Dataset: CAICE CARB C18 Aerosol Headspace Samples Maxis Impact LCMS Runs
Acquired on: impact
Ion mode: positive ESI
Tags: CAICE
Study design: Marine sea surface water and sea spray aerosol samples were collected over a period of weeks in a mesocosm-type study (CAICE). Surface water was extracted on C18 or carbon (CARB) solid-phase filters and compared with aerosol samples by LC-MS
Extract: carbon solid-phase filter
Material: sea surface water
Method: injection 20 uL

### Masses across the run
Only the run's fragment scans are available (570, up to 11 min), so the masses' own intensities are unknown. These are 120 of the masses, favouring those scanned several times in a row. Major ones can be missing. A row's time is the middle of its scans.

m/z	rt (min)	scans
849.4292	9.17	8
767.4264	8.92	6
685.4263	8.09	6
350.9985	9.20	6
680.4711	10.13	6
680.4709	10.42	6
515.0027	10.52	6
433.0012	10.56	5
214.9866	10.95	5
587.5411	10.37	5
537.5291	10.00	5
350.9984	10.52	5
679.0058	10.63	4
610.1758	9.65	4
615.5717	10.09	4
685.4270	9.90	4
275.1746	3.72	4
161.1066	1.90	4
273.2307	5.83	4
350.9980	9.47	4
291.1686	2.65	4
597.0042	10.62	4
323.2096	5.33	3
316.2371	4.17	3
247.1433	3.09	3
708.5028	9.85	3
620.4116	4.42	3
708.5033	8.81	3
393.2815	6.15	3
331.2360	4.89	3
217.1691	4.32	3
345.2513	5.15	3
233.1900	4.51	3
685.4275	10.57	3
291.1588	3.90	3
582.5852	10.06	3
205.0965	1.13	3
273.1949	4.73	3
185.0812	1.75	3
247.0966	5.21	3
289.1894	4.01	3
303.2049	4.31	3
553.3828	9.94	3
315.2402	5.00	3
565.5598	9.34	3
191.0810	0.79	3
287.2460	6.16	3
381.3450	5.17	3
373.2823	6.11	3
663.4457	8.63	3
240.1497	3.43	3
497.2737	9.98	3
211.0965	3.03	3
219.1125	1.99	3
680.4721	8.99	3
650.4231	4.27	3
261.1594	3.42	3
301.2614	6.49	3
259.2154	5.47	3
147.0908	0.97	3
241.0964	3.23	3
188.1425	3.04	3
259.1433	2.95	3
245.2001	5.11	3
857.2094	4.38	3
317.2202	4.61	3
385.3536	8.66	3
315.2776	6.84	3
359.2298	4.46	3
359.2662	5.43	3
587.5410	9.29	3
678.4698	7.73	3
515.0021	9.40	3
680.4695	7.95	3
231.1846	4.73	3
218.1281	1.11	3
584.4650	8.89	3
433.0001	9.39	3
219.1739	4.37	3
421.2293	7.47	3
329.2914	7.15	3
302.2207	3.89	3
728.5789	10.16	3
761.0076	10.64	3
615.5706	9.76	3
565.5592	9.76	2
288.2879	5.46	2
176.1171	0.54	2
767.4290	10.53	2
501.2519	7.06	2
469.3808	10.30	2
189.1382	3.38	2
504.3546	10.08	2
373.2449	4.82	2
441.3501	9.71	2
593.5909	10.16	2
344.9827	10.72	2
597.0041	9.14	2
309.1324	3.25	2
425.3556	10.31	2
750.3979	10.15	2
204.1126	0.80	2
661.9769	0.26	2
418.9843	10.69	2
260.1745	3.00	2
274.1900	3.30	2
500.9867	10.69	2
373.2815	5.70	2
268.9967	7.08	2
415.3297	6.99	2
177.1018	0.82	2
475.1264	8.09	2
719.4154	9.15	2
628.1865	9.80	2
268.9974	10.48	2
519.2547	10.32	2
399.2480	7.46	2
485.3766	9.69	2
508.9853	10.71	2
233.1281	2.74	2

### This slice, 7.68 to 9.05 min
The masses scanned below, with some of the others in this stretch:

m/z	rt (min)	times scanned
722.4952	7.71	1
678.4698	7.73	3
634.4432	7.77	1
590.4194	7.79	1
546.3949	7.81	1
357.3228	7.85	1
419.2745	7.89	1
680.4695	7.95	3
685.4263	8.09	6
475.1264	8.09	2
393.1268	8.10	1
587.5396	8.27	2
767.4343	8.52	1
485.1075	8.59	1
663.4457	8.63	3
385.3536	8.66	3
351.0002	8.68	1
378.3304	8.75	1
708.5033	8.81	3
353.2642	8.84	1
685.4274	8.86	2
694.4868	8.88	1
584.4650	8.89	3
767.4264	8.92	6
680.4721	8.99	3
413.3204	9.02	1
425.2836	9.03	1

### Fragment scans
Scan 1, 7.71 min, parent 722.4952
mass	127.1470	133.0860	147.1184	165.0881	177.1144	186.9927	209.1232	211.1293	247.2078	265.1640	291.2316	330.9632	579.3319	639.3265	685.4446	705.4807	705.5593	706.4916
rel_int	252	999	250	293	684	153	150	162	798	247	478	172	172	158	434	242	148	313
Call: Best ion formula, uncertain: C37H72NO12+. A better scan would help confirm this.
Annotated peaks: 127.1470 = C9H19+ | 133.0860 = C6H13O3+ | 147.1184 = C11H15+ | 247.2078 = C17H27O+ | 265.1640 = C12H25O6+ | 291.2316 = C19H31O2+ | 579.3319 = C28H51O12+ | 705.4807 = C37H69O12+ (NH3 lost)

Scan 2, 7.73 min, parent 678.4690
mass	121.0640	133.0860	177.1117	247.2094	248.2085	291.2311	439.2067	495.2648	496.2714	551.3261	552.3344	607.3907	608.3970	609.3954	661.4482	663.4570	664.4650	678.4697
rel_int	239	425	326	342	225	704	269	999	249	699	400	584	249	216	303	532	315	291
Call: A weak lead: PC 27:1;O, C35H68NO9P, [M+H]+. The call may need more than this one scan.
Annotated peaks: 121.0640 = C8H9O+ | 291.2311 = C19H31O2+ | 439.2067 = C19H36O9P+ | 496.2714 = C22H43NO9P+ | 552.3344 = C26H51NO9P+ | 607.3907 = C31H60O9P+ (C4H9N lost) | 661.4482 = C35H66O9P+ (NH3 lost) | 678.4697 = C35H69NO9P+ precursor

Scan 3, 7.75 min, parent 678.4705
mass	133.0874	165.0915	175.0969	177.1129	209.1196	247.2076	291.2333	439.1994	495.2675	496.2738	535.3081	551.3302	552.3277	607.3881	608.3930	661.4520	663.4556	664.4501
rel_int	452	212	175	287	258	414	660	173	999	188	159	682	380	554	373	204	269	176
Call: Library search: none. Formula candidates: C42H64NO6+, score 0.09. Losses from the precursor: NH3 to 661.4520.

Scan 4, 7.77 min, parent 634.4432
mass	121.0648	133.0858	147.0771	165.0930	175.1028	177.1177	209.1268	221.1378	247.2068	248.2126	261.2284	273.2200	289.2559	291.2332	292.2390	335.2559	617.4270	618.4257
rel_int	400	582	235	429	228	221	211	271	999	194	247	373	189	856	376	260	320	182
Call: Best ion formula, uncertain: C33H64NO10+.
Annotated peaks: 121.0648 = C8H9O+ | 133.0858 = C6H13O3+ | 165.0930 = C10H13O2+ | 221.1378 = C10H21O5+ | 247.2068 = C17H27O+ | 273.2200 = C19H29O+ | 289.2559 = C20H33O+ | 291.2332 = C19H31O2+ | 335.2559 = C21H35O3+ | 617.4270 = C33H61O10+ (NH3 lost) | 618.4257 = C32H60NO10+ (CH4 lost)

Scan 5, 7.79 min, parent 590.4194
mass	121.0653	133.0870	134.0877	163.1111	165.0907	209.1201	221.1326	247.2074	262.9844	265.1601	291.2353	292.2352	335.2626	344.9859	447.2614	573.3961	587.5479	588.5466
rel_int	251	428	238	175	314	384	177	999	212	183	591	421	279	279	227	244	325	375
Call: Best ion formula, uncertain: C31H60NO9+.
Annotated peaks: 121.0653 = C8H9O+ | 163.1111 = C11H15O+ | 165.0907 = C10H13O2+ | 221.1326 = C17H17+ | 247.2074 = C17H27O+ | 265.1601 = C19H21O+ | 291.2353 = C19H31O2+ | 447.2614 = C22H39O9+ | 573.3961 = C31H57O9+ (NH3 lost)

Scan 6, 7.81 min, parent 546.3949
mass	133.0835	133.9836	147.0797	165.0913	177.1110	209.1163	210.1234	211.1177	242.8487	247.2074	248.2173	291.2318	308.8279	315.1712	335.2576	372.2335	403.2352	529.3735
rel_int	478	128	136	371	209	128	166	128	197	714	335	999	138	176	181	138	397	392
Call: Ion C29H56NO8+, likely [M+NH4]+ of C29H52O8; structure open.
Candidates for C29H52O8 [M+NH4]+, with the chance of each: 0.38 CCCCCCCCCc1ccc(OCCOCCOCCOCCOCCOCCOCCO)cc1 | 0.07 CCCCCCCCCc1ccccc1OCCOCCOCCOCCOCCOCCOCCO | 0.04 CC(C)CCCCCCc1ccccc1OCCOCCOCCOCCOCCOCCOCCO | 0.51 none of these
Annotated peaks: 147.0797 = C10H11O+ | 165.0913 = C10H13O2+ | 209.1163 = C12H17O3+ | 211.1177 = C8H19O6+ | 247.2074 = C17H27O+ | 291.2318 = C19H31O2+ | 403.2352 = C20H35O8+ | 529.3735 = C29H53O8+ (NH3 lost)

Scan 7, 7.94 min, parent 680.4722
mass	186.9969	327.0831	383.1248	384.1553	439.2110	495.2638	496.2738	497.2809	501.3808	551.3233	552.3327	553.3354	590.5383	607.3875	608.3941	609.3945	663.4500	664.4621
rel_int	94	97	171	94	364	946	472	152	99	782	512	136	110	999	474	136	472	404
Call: Likely Tris(2,4-di-tert-butylphenyl)phosphate, CC(C)(C)c1ccc(OP(=O)(Oc2ccc(C(C)(C)C)cc2C(C)(C)C)Oc2ccc(C(C)(C)C)cc2C(C)(C)C)c(C(C)(C)C)c1 (C42H63O4P, [M+NH4]+). Class: Organic phosphoric acids and derivatives.
Candidates for C42H63O4P [M+NH4]+, with the chance of each: 0.77 Tris(2,4-di-tert-butylphenyl)phosphate, CC(C)(C)c1ccc(OP(=O)(Oc2ccc(C(C)(C)C)cc2C(C)(C)C)Oc2ccc(C(C)(C)C)cc2C(C)(C)C)c(C(C)(C)C)c1 | 0.23 none of these
Annotated peaks: 495.2638 = C30H40O4P+ | 497.2809 = C30H42O4P+ | 551.3233 = C34H48O4P+ | 607.3875 = C38H56O4P+ (C4H11N lost) | 663.4500 = C42H64O4P+ (NH3 lost)

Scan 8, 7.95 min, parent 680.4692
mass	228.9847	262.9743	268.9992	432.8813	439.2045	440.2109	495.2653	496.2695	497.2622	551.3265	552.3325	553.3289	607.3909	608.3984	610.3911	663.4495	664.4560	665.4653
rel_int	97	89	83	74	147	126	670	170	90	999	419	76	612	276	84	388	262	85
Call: Best ion formula, uncertain: C42H67NO4P+. Class: Organic phosphoric acids and derivatives.
Annotated peaks: 439.2045 = C26H32O4P+ | 495.2653 = C30H40O4P+ | 551.3265 = C34H48O4P+ | 607.3909 = C38H56O4P+ (C4H11N lost) | 663.4495 = C42H64O4P+ (NH3 lost) | 664.4560 = C41H63NO4P+ (CH4 lost)

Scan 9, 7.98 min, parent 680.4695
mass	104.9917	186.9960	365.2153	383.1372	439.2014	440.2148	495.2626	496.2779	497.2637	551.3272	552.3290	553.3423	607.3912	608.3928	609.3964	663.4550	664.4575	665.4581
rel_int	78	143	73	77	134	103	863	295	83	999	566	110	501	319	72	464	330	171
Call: Best ion formula, uncertain: C42H67NO4P+.
Annotated peaks: 383.1372 = C22H24O4P+ | 439.2014 = C26H32O4P+ | 495.2626 = C30H40O4P+ | 551.3272 = C34H48O4P+ | 552.3290 = C33H47NO4P+ | 553.3423 = C34H50O4P+ | 607.3912 = C38H56O4P+ (C4H11N lost) | 608.3928 = C37H55NO4P+ (C5H12 lost) | 663.4550 = C42H64O4P+ (NH3 lost)

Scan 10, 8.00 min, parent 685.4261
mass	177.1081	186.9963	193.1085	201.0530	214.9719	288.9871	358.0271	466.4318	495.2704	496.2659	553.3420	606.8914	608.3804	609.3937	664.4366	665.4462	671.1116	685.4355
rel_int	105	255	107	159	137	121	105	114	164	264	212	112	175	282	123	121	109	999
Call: Best ion formula, uncertain: C42H63NaO4P+. This ion alone may not settle the call.

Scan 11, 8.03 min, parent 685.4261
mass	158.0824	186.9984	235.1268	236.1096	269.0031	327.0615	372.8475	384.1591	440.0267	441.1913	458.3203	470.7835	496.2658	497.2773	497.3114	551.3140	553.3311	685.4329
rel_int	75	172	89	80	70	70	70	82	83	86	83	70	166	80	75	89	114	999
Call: Best ion formula, uncertain: C42H63NaO4P+. This ion alone may not settle the call.

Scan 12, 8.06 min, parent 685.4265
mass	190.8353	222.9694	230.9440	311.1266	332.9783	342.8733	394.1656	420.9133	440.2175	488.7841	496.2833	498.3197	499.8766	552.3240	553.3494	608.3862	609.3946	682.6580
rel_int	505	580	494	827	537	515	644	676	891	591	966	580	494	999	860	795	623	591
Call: Best ion formula, uncertain: C42H63NaO4P+. This ion alone may not settle the call.

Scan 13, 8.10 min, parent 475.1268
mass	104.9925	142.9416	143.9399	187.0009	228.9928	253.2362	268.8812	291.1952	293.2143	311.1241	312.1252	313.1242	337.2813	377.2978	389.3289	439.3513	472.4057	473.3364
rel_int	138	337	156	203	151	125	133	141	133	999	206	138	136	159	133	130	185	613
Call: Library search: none. Formula: undetermined.

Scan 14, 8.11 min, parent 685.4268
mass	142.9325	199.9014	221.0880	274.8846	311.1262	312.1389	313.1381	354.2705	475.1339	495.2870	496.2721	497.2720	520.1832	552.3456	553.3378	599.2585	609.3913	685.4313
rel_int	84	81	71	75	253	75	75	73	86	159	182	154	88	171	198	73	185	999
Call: Best ion formula, uncertain: C42H63NaO4P+. This ion alone may not settle the call.

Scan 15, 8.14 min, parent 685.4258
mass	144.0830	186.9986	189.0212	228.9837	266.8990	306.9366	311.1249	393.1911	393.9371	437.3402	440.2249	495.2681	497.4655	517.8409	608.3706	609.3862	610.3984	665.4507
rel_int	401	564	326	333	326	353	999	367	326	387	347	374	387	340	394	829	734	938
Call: Best ion formula, uncertain: C42H63NaO4P+. This ion alone may not settle the call.

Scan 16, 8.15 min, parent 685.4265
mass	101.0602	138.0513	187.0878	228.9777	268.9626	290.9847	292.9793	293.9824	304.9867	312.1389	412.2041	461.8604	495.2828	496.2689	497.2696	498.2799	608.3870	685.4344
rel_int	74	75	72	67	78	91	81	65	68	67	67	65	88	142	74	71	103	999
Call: Best ion formula, uncertain: C42H63NaO4P+. This ion alone may not settle the call.

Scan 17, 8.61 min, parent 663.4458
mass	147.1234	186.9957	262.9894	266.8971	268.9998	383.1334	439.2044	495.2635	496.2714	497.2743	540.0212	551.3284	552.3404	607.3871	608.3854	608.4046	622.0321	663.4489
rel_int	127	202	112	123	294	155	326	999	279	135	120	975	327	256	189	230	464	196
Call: Ion C42H64O4P+, likely [M+H]+ of C42H63O4P; structure open.
Candidates for C42H63O4P [M+H]+, with the chance of each: 0.31 Tris(2,4-di-tert-butylphenyl)phosphate, CC(C)(C)c1ccc(OP(=O)(Oc2ccc(C(C)(C)C)cc2C(C)(C)C)Oc2ccc(C(C)(C)C)cc2C(C)(C)C)c(C(C)(C)C)c1 | 0.04 tris(2,6-ditert-butylphenyl) phosphate, CC(C)(C)c1cccc(C(C)(C)C)c1OP(=O)(Oc1c(C(C)(C)C)cccc1C(C)(C)C)Oc1c(C(C)(C)C)cccc1C(C)(C)C | 0.65 none of these
Annotated peaks: 439.2044 = C26H32O4P+ | 495.2635 = C30H40O4P+ | 551.3284 = C34H48O4P+ | 607.3871 = C38H56O4P+ (C4H8 lost) | 663.4489 = C42H64O4P+ precursor

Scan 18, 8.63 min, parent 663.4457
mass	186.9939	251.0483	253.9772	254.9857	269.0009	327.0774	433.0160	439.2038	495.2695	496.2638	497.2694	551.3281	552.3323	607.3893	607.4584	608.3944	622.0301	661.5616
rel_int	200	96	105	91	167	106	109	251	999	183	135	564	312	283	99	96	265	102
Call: Best ion formula, uncertain: C42H64O4P+.
Candidates for C42H63O4P [M+H]+, with the chance of each: 0.34 Tris(2,4-di-tert-butylphenyl)phosphate, CC(C)(C)c1ccc(OP(=O)(Oc2ccc(C(C)(C)C)cc2C(C)(C)C)Oc2ccc(C(C)(C)C)cc2C(C)(C)C)c(C(C)(C)C)c1 | 0.04 tris(2,6-ditert-butylphenyl) phosphate, CC(C)(C)c1cccc(C(C)(C)C)c1OP(=O)(Oc1c(C(C)(C)C)cccc1C(C)(C)C)Oc1c(C(C)(C)C)cccc1C(C)(C)C | 0.62 none of these
Annotated peaks: 439.2038 = C26H32O4P+ | 495.2695 = C30H40O4P+ | 551.3281 = C34H48O4P+ | 607.3893 = C38H56O4P+ (C4H8 lost)

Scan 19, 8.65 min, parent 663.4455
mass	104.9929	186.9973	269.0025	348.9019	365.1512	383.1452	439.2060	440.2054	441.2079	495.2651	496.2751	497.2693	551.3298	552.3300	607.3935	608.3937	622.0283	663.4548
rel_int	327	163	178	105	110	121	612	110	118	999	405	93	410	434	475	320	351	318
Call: Ion C42H64O4P+, likely [M+H]+ of C42H63O4P; structure open.
Candidates for C42H63O4P [M+H]+, with the chance of each: 0.21 Tris(2,4-di-tert-butylphenyl)phosphate, CC(C)(C)c1ccc(OP(=O)(Oc2ccc(C(C)(C)C)cc2C(C)(C)C)Oc2ccc(C(C)(C)C)cc2C(C)(C)C)c(C(C)(C)C)c1 | 0.03 tris(2,6-ditert-butylphenyl) phosphate, CC(C)(C)c1cccc(C(C)(C)C)c1OP(=O)(Oc1c(C(C)(C)C)cccc1C(C)(C)C)Oc1c(C(C)(C)C)cccc1C(C)(C)C | 0.76 none of these
Annotated peaks: 383.1452 = C22H24O4P+ | 439.2060 = C26H32O4P+ | 495.2651 = C30H40O4P+ | 551.3298 = C34H48O4P+ | 607.3935 = C38H56O4P+ (C4H8 lost) | 663.4548 = C42H64O4P+ precursor

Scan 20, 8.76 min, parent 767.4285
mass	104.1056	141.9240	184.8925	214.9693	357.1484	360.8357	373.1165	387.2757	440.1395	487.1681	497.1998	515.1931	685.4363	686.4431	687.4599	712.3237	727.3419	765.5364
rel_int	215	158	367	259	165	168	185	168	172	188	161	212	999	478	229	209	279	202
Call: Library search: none. Formula: undetermined. Losses from the precursor: HPO3 to 687.4599. By mass alone: 104.1056 C5H14NO+.

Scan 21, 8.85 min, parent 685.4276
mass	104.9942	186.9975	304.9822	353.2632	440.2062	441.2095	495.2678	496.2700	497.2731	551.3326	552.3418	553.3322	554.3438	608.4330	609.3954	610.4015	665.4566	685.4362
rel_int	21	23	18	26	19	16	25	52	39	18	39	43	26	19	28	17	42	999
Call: Composition C42H63NaO4P+; not identified further. This ion alone may not settle the call.

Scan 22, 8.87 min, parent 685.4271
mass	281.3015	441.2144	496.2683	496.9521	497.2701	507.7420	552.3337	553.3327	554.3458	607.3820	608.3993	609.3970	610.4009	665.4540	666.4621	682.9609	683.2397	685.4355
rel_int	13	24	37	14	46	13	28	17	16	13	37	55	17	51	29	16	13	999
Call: Best ion formula, uncertain: C42H63NaO4P+. This ion alone may not settle the call.

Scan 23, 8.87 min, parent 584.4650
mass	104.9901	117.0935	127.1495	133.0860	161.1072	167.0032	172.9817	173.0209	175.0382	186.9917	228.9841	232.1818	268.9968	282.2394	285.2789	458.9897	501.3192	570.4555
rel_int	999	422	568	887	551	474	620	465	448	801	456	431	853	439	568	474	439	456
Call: Best ion formula, uncertain: C30H66NO9+. A better scan would help confirm this. Much of the strong signal is not assigned to this ion.

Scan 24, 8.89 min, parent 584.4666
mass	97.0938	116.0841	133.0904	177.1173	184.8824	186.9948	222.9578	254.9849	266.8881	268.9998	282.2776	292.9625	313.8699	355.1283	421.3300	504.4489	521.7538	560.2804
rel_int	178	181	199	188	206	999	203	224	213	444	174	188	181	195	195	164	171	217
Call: Best ion formula, uncertain: C30H66NO9+. A better scan would help confirm this. Much of the strong signal is not assigned to this ion.

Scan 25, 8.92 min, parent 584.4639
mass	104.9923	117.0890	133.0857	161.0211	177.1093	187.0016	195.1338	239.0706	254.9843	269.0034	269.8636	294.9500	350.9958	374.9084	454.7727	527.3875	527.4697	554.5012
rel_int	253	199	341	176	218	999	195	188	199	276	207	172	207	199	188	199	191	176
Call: Best ion formula, uncertain: C30H66NO9+. A better scan would help confirm this. Much of the strong signal is not assigned to this ion.

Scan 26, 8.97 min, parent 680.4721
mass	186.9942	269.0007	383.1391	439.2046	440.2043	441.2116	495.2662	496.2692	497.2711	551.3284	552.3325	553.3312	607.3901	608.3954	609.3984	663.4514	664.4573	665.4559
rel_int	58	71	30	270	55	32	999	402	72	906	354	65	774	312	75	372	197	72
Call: Likely Tris(2,4-di-tert-butylphenyl)phosphate, CC(C)(C)c1ccc(OP(=O)(Oc2ccc(C(C)(C)C)cc2C(C)(C)C)Oc2ccc(C(C)(C)C)cc2C(C)(C)C)c(C(C)(C)C)c1 (C42H63O4P, [M+NH4]+). Class: Organic phosphoric acids and derivatives.
Candidates for C42H63O4P [M+NH4]+, with the chance of each: 0.80 Tris(2,4-di-tert-butylphenyl)phosphate, CC(C)(C)c1ccc(OP(=O)(Oc2ccc(C(C)(C)C)cc2C(C)(C)C)Oc2ccc(C(C)(C)C)cc2C(C)(C)C)c(C(C)(C)C)c1 | 0.20 none of these
Annotated peaks: 439.2046 = C26H32O4P+ | 495.2662 = C30H40O4P+ | 551.3284 = C34H48O4P+ | 607.3901 = C38H56O4P+ (C4H11N lost) | 663.4514 = C42H64O4P+ (NH3 lost)

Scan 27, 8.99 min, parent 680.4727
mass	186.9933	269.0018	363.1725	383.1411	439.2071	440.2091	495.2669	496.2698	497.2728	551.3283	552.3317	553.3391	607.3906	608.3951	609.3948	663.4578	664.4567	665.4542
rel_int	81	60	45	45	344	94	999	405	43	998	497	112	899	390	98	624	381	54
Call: Best ion formula, uncertain: C42H67NO4P+.
Annotated peaks: 383.1411 = C22H24O4P+ | 439.2071 = C26H32O4P+ | 495.2669 = C30H40O4P+ | 551.3283 = C34H48O4P+ | 553.3391 = C34H50O4P+ | 607.3906 = C38H56O4P+ (C4H11N lost) | 663.4578 = C42H64O4P+ (NH3 lost) | 664.4567 = C41H63NO4P+ (CH4 lost)

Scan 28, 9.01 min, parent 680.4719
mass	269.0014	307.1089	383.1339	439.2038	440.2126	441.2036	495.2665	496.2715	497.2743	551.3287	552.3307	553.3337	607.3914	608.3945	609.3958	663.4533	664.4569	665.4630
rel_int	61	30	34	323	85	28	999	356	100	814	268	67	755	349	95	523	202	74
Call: Best ion formula, uncertain: C42H67NO4P+. Class: Organic phosphoric acids and derivatives.
Annotated peaks: 439.2038 = C26H32O4P+ | 495.2665 = C30H40O4P+ | 551.3287 = C34H48O4P+ | 607.3914 = C38H56O4P+ (C4H11N lost) | 663.4533 = C42H64O4P+ (NH3 lost)

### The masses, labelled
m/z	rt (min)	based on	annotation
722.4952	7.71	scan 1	tentatively C37H72NO12+, in a PEG-type series, so probably a contaminant
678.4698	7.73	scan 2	tentatively PC 27:1;O, C35H68NO9P [M+H]+, though it lies in a PEG-type series
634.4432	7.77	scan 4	tentatively C33H64NO10+, in a PEG-type series, so probably a contaminant
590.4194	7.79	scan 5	tentatively C31H60NO9+, in a PEG-type series, so probably a contaminant
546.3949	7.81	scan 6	probably C29H52O8 [M+NH4]+, in a PEG-type series, so probably a contaminant
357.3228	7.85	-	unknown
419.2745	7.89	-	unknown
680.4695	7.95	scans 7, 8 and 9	likely Tris(2,4-di-tert-butylphenyl)phosphate, C42H63O4P [M+NH4]+, usually a lab contaminant
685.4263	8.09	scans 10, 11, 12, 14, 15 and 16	tentatively C42H63NaO4P+
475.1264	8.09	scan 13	unknown
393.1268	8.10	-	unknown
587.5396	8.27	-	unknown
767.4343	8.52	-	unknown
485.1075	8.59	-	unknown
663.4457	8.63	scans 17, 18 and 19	probably C42H63O4P [M+H]+
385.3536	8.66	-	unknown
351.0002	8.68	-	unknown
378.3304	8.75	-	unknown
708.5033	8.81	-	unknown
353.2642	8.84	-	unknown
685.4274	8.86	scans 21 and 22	probably C42H63NaO4P+
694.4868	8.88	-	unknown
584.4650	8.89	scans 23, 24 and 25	tentatively C30H66NO9+ (the spectrum may be mixed)
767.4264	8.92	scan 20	unknown
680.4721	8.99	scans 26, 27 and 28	likely Tris(2,4-di-tert-butylphenyl)phosphate, C42H63O4P [M+NH4]+, usually a lab contaminant
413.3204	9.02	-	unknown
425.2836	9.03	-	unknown